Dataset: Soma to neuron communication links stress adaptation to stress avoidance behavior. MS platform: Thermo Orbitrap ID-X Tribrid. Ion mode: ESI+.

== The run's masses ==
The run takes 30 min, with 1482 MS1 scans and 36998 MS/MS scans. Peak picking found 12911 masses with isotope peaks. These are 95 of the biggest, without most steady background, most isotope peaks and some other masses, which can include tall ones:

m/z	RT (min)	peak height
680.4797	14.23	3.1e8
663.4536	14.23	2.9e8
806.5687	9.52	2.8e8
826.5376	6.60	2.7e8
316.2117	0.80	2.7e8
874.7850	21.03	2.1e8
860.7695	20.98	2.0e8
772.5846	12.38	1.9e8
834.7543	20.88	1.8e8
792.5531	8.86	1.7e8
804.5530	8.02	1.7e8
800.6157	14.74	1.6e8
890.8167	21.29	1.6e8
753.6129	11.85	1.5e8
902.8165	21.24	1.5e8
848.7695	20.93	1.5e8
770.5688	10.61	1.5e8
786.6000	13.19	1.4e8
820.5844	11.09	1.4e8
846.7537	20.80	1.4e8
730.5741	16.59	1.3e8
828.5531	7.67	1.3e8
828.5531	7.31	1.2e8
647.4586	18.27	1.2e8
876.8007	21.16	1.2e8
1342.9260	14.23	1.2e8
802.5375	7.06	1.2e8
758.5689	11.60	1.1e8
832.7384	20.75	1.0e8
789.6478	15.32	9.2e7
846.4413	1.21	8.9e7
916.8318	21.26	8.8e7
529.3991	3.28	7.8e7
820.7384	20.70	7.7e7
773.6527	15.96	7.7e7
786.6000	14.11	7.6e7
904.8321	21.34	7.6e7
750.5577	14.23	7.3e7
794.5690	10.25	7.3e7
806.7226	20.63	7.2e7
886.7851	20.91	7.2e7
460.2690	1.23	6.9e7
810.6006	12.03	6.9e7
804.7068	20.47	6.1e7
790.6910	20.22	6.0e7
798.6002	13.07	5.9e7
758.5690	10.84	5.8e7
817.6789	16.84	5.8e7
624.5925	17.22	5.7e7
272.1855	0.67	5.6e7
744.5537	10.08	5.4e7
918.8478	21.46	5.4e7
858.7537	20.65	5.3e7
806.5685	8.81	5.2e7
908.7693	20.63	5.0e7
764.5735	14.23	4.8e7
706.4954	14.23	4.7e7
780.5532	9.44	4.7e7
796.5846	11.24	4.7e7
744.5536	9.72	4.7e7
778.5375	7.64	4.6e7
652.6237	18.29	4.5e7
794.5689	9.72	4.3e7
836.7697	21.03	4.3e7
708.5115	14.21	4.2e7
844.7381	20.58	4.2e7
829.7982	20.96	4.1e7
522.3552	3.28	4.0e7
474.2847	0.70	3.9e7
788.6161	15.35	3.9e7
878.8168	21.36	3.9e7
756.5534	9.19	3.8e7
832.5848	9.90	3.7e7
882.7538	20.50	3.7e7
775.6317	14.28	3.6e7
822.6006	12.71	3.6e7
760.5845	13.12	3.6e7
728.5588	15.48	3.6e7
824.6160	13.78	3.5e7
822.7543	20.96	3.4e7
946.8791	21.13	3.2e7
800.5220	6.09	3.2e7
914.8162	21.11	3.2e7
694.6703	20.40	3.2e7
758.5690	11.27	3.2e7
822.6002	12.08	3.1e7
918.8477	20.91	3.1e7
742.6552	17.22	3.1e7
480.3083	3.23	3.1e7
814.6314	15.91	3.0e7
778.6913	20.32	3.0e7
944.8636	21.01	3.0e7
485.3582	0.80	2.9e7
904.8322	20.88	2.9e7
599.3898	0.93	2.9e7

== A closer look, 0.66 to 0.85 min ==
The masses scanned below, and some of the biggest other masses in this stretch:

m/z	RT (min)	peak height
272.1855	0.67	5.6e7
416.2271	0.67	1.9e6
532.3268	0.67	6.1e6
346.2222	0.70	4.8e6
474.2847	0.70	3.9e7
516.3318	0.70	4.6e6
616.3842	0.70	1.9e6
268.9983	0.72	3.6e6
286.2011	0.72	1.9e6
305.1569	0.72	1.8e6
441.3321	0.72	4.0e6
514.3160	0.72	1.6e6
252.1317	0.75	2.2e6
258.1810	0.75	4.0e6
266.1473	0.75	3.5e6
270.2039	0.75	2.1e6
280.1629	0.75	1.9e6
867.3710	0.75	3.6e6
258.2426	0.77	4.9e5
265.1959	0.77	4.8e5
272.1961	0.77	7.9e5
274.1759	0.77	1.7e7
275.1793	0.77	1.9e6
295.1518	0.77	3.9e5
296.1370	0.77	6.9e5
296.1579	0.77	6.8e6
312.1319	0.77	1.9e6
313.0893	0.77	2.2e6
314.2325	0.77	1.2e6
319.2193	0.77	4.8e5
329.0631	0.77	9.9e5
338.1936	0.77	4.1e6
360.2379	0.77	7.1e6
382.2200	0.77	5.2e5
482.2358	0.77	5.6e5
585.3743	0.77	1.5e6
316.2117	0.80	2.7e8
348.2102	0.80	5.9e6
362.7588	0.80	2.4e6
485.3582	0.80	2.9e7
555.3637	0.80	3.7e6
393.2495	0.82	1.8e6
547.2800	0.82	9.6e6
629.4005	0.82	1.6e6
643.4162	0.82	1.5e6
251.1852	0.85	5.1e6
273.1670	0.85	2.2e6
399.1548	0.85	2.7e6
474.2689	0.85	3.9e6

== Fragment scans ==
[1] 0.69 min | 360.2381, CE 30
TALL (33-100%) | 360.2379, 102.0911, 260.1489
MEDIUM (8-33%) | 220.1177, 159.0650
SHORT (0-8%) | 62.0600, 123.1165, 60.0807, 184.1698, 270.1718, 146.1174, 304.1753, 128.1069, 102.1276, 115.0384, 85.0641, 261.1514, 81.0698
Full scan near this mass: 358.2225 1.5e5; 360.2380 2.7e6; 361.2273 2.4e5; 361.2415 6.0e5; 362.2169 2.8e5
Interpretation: Ion C18H34NO6+, likely [M+H]+ of C18H33NO6; structure open. (p = 0.94). Likely class: Fatty Acyls.
Possible structures for C18H33NO6 [M+H]+ (probability): COC(=O)CCC(=O)OCCOCCN1C(C)(C)CC(O)CC1(C)C (in silico): 13%; COC(=O)CCC(=O)OC1CC(C)(C)N(OCC(C)(C)O)C(C)(C)C1: 7%; other: 80%
Annotated peaks: 360.2379 precursor; 260.1489 C12H22NO5+; 220.1177 C9H18NO5+; 184.1698 C11H22NO+; 159.0650 C7H11O4+; 146.1174 C7H16NO2+; 123.1165 C9H15+; 102.0911 C5H12NO+; 62.0600 C2H8NO+; 60.0807 C3H10N+

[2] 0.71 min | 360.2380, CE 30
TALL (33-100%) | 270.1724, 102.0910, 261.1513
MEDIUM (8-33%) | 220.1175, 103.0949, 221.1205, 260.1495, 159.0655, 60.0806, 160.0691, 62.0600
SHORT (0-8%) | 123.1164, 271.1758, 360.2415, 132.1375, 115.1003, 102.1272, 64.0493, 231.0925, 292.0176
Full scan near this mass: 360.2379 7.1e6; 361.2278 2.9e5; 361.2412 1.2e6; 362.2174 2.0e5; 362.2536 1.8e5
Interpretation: Composition C18H34NO6+; not identified further. This scan alone may not settle the call.

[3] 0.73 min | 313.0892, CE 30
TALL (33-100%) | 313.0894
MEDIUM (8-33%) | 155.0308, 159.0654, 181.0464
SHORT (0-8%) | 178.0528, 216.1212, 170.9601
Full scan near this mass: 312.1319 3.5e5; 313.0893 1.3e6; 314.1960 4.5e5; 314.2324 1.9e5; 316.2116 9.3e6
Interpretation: Ion C12H18NaO8+, likely [M+Na]+ of C12H18O8; structure open. (p = 0.96).
Possible structures for C12H18O8 [M+Na]+ (probability): COC(=O)CCC(=O)OCCOC(=O)CCC(=O)OC: 7%; 2-(2-acetyloxypropanoyloxy)ethyl 2-acetyloxypropanoate, CC(=O)OC(C)C(=O)OCCOC(=O)C(C)OC(C)=O: 6%; 5-[2-(4-carboxybutanoyloxy)ethoxy]-5-oxopentanoic acid, O=C(O)CCCC(=O)OCCOC(=O)CCCC(=O)O: 4%; other: 83%
Annotated peaks: 313.0894 precursor; 181.0464 C7H10NaO4+; 159.0654 C7H11O4+; 155.0308 C5H8NaO4+

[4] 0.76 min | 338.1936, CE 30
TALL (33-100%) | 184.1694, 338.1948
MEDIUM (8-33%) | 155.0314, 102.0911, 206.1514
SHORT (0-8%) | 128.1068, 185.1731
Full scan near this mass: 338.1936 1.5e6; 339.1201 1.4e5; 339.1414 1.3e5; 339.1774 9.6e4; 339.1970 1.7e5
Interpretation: [M+Na]+ of C16H29NO5; a weak lead is COC(=O)CCC(=O)OCCN1C(C)(C)CC(O)CC1(C)C or something close to it. This ion alone may not settle the call. (p = 0.51).
Annotated peaks: 338.1948 precursor; 206.1514 C11H21NNaO+; 184.1694 C11H22NO+; 155.0314 C5H8NaO4+; 128.1068 C7H14NO+; 102.0911 C5H12NO+

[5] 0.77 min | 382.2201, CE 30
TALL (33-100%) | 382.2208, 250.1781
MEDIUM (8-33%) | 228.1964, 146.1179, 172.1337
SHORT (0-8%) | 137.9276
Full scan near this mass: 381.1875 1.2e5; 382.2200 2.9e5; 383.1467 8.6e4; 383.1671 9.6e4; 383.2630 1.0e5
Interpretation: Appears at about the same time as scan 1, and together they fit one molecule, C18H33NO6, as [M+H]+ there and [M+Na]+ here. The ion is then C18H33NNaO6+.
Annotated peaks: 382.2208 precursor; 250.1781 C13H25NNaO2+; 172.1337 C9H18NO2+; 146.1179 C7H16NO2+

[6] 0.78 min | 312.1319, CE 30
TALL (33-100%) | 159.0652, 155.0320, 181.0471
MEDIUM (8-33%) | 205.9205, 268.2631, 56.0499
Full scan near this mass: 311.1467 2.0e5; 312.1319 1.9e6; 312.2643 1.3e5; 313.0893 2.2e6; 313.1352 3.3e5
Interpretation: Ion formula probably C12H23KN3O4+. This ion alone may not settle the call.

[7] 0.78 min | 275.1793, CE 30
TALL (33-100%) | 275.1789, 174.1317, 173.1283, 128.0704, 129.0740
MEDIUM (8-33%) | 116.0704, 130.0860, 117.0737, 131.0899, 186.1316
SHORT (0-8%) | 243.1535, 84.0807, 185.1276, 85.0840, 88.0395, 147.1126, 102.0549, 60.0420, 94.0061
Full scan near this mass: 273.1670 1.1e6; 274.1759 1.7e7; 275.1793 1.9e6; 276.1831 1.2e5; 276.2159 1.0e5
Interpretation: Ion formula probably C12H24N3O4+. What was isolated is the M+1 isotope of that ion. (p = 0.79)

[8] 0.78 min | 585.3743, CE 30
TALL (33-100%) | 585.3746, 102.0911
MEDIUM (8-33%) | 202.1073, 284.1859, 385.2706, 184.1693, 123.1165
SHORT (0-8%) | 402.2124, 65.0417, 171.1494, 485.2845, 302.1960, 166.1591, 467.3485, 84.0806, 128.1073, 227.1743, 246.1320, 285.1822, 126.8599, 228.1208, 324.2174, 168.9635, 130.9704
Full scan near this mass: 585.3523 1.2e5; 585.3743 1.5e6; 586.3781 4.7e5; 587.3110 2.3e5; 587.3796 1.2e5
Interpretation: Ion formula probably C30H53N2O9+. (p = 0.69).
Possible structures for C30H52N2O9 [M+H]+ (probability): CC1(C)CC(OC(=O)CCC(=O)OC2CC(C)(C)N(CCOC(=O)CCC(=O)O)C(C)(C)C2)CC(C)(C)N1CCO (in silico): 10%; other: 90%
Annotated peaks: 585.3746 precursor; 485.2845 C24H41N2O8+; 402.2124 C19H32NO8+; 302.1960 C15H28NO5+; 284.1859 C15H26NO4+; 227.1743 C12H23N2O2+; 202.1073 C9H16NO4+; 184.1693 C11H22NO+; 171.1494 C9H19N2O+; 166.1591 C11H20N+; 128.1073 C7H14NO+; 123.1165 C9H15+; 102.0911 C5H12NO+; 84.0806 C5H10N+

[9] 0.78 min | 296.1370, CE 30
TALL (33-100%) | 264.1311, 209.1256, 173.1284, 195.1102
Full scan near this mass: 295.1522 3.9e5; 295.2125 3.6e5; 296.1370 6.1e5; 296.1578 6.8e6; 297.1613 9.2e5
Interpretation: Ion formula probably C12H23KN3O3+. This ion alone may not settle the call. The spectrum may be mixed.

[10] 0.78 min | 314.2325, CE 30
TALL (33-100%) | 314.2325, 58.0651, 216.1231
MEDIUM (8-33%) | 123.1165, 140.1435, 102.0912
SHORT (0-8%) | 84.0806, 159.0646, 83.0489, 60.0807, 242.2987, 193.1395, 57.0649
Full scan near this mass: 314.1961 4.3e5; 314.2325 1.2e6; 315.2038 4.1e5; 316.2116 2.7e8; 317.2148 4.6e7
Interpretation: Composition C17H32NO4+; not identified further. (p = 1.00).
Annotated peaks: 314.2325 precursor; 216.1231 C10H18NO4+; 159.0646 C7H11O4+; 140.1435 C9H18N+; 123.1165 C9H15+; 102.0912 C5H12NO+; 84.0806 C5H10N+; 83.0489 C5H7O+; 60.0807 C3H10N+; 58.0651 C3H8N+

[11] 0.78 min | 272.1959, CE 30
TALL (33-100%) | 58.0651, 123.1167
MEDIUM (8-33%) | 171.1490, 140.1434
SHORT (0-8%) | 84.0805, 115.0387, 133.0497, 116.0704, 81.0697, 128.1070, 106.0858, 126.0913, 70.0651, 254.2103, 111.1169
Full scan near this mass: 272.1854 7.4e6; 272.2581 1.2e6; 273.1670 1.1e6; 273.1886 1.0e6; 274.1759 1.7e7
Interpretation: Small ions: 171.1490 C9H19N2O+, 140.1434 C9H18N+, 123.1167 C9H15+, 115.0387 C5H7O3+, 84.0805 C5H10N+, 58.0651 C3H8N+. The spectrum may be mixed.

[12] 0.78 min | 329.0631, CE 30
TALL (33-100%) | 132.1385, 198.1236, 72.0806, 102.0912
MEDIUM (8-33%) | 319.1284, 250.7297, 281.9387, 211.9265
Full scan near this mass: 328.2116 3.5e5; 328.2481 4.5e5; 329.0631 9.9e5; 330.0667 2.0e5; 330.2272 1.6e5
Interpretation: Appears at about the same time as scan 3, and together they fit one molecule, C12H18O8, as [M+Na]+ there and [M+K]+ here. The ion is then C12H18KO8+.

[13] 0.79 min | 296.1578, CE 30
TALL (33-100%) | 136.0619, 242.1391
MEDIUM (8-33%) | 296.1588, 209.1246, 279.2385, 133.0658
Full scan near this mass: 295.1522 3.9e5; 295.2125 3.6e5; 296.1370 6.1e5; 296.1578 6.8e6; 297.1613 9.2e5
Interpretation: Appears at about the same time as scan 6, and the two masses fit one molecule, C12H23N3O4, as [M+K]+ there and [M+Na]+ here. That would make the ion C12H23N3NaO4+.
Annotated peaks: 296.1588 precursor; 242.1391 C12H20NO4+; 136.0619 C7H8N2O+•

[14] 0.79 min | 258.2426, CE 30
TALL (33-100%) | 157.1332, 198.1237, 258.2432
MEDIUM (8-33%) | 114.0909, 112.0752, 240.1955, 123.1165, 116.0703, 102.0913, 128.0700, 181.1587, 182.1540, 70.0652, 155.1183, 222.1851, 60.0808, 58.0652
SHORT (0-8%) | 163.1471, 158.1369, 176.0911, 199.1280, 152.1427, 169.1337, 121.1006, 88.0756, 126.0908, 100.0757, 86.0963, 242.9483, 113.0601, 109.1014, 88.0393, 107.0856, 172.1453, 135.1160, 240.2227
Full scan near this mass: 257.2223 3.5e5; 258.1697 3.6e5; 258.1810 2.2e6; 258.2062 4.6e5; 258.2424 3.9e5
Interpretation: Ion formula probably C15H32NO2+. This scan alone may not settle the call. The spectrum may be mixed.

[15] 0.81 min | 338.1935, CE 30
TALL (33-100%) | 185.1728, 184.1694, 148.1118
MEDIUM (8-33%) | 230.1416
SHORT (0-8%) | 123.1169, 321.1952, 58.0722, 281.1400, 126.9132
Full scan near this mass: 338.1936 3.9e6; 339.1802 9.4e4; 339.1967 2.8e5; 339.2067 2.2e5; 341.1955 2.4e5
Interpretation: Composition C16H29NNaO5+; not identified further. This ion alone may not settle the call. Some main peaks are unassigned, so the spectrum may be mixed.

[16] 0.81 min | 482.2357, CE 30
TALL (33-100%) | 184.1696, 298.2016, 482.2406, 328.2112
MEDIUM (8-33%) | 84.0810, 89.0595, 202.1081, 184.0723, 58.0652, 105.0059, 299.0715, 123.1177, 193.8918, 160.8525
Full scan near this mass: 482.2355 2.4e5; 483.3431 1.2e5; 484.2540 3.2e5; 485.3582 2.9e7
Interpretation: Small ions: 89.0595 C4H9O2+, 84.0810 C5H10N+, 58.0652 C3H8N+. Commonly read as 89.0595 (polyethylene glycol unit), 84.0810 (lysine or pipecolate immonium), though other structures fit.

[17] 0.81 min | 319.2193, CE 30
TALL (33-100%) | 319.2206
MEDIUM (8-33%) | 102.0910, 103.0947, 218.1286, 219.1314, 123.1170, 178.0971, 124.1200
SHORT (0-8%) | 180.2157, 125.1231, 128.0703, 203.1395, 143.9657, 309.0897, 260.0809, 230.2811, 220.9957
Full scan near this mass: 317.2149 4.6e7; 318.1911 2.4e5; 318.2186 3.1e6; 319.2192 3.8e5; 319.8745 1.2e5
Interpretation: Small ions: 123.1170 C9H15+, 102.0910 C5H12NO+.

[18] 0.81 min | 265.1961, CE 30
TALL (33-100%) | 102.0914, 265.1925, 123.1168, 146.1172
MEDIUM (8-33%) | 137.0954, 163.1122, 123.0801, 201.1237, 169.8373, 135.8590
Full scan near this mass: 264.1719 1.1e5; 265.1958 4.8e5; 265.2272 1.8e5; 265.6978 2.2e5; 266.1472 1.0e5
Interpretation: Small ions: 102.0914 C5H12NO+. The spectrum may be mixed.

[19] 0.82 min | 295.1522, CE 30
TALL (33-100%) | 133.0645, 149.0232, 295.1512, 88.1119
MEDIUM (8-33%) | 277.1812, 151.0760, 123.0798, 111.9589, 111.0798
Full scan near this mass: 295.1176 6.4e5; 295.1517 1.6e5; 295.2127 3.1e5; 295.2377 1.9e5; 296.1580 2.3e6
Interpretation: Small ions: 123.0798 C8H11O+, 111.0798 C7H11O+, 88.1119 C5H14N+. The spectrum may be mixed.

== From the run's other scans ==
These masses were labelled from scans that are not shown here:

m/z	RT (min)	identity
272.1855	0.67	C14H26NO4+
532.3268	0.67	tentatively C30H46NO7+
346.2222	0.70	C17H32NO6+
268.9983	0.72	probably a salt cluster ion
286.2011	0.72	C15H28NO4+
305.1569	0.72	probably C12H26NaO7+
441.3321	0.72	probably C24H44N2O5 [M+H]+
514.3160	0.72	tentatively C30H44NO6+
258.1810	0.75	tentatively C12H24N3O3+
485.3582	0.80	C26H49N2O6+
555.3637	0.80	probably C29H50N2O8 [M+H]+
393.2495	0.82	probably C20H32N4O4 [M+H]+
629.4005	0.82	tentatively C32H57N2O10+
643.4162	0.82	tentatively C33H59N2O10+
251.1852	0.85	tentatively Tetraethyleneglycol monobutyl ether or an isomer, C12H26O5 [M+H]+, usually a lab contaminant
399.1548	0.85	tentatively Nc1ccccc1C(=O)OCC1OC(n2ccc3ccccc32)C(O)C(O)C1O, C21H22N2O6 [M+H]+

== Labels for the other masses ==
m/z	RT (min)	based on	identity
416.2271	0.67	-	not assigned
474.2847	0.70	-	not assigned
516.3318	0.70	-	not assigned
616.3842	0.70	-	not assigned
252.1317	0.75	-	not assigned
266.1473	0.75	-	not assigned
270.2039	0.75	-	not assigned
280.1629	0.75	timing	probably [M+Na]+ of the molecule that gives 258.1810 (tentatively C12H23N3O3)
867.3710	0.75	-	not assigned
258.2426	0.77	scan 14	tentatively C15H32NO2+ (the spectrum may be mixed)
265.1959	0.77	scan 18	not assigned
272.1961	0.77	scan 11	not assigned
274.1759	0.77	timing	probably [M+H]+ of the molecule that gives 296.1579 (tentatively C12H23N3O4)
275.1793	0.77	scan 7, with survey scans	probably an isotope peak of 274.1759
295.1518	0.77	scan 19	not assigned
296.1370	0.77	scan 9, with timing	probably [M+K]+ of the molecule that gives 258.1810 (tentatively C12H23N3O3)
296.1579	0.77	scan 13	tentatively C12H23N3NaO4+, which with 274.1759 and 312.1319 fits [M+Na]+ of C12H23N3O4
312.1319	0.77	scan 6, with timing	probably [M+K]+ of the molecule that gives 296.1579 (tentatively C12H23N3O4)
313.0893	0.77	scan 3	probably C12H18O8 [M+Na]+
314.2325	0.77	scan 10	C17H32NO4+
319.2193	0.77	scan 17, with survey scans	probably an isotope peak of 316.2117
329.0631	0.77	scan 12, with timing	probably [M+K]+ of the molecule that gives 313.0893 (C12H18O8)
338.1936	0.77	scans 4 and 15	tentatively COC(=O)CCC(=O)OCCN1C(C)(C)CC(O)CC1(C)C or an isomer, C16H29NO5 [M+Na]+, usually a lab contaminant
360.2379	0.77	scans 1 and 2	probably C18H33NO6 [M+H]+
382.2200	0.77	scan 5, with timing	probably [M+Na]+ of the molecule that gives 360.2379 (C18H33NO6)
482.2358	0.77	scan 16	not assigned
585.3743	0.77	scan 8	tentatively C30H53N2O9+
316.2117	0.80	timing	probably [M+H]+ of the molecule that gives 338.1936 (tentatively COC(=O)CCC(=O)OCCN1C(C)(C)CC(O)CC1(C)C or an isomer), usually a lab contaminant
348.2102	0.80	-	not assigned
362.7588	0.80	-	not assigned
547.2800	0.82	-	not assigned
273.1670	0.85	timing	probably [M+Na]+ of the molecule that gives 251.1852 (tentatively Tetraethyleneglycol monobutyl ether or an isomer), usually a lab contaminant
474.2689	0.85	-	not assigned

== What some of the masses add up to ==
- At 0.75 min, 3 masses probably come from one molecule, C12H23N3O3: 258.1810 [M+H]+, 280.1629 [M+Na]+ and 296.1370 [M+K]+.
- At 0.77 min, 2 masses probably come from one molecule, tentatively COC(=O)CCC(=O)OCCN1C(C)(C)CC(O)CC1(C)C or an isomer (C16H29NO5), usually a lab contaminant: 338.1936 [M+Na]+ and 316.2117 [M+H]+.
- At 0.77 min, 2 masses probably come from one molecule, C18H33NO6: 360.2379 [M+H]+ and 382.2200 [M+Na]+.
- At 0.77 min, 2 masses probably come from one molecule, C12H18O8: 313.0893 [M+Na]+ and 329.0631 [M+K]+.
- At 0.77 min, 3 masses probably come from one molecule, C12H23N3O4: 296.1579 [M+Na]+, 274.1759 [M+H]+ and 312.1319 [M+K]+.
- At 0.85 min, 2 masses probably come from one molecule, tentatively Tetraethyleneglycol monobutyl ether or an isomer (C12H26O5), usually a lab contaminant: 251.1852 [M+H]+ and 273.1670 [M+Na]+.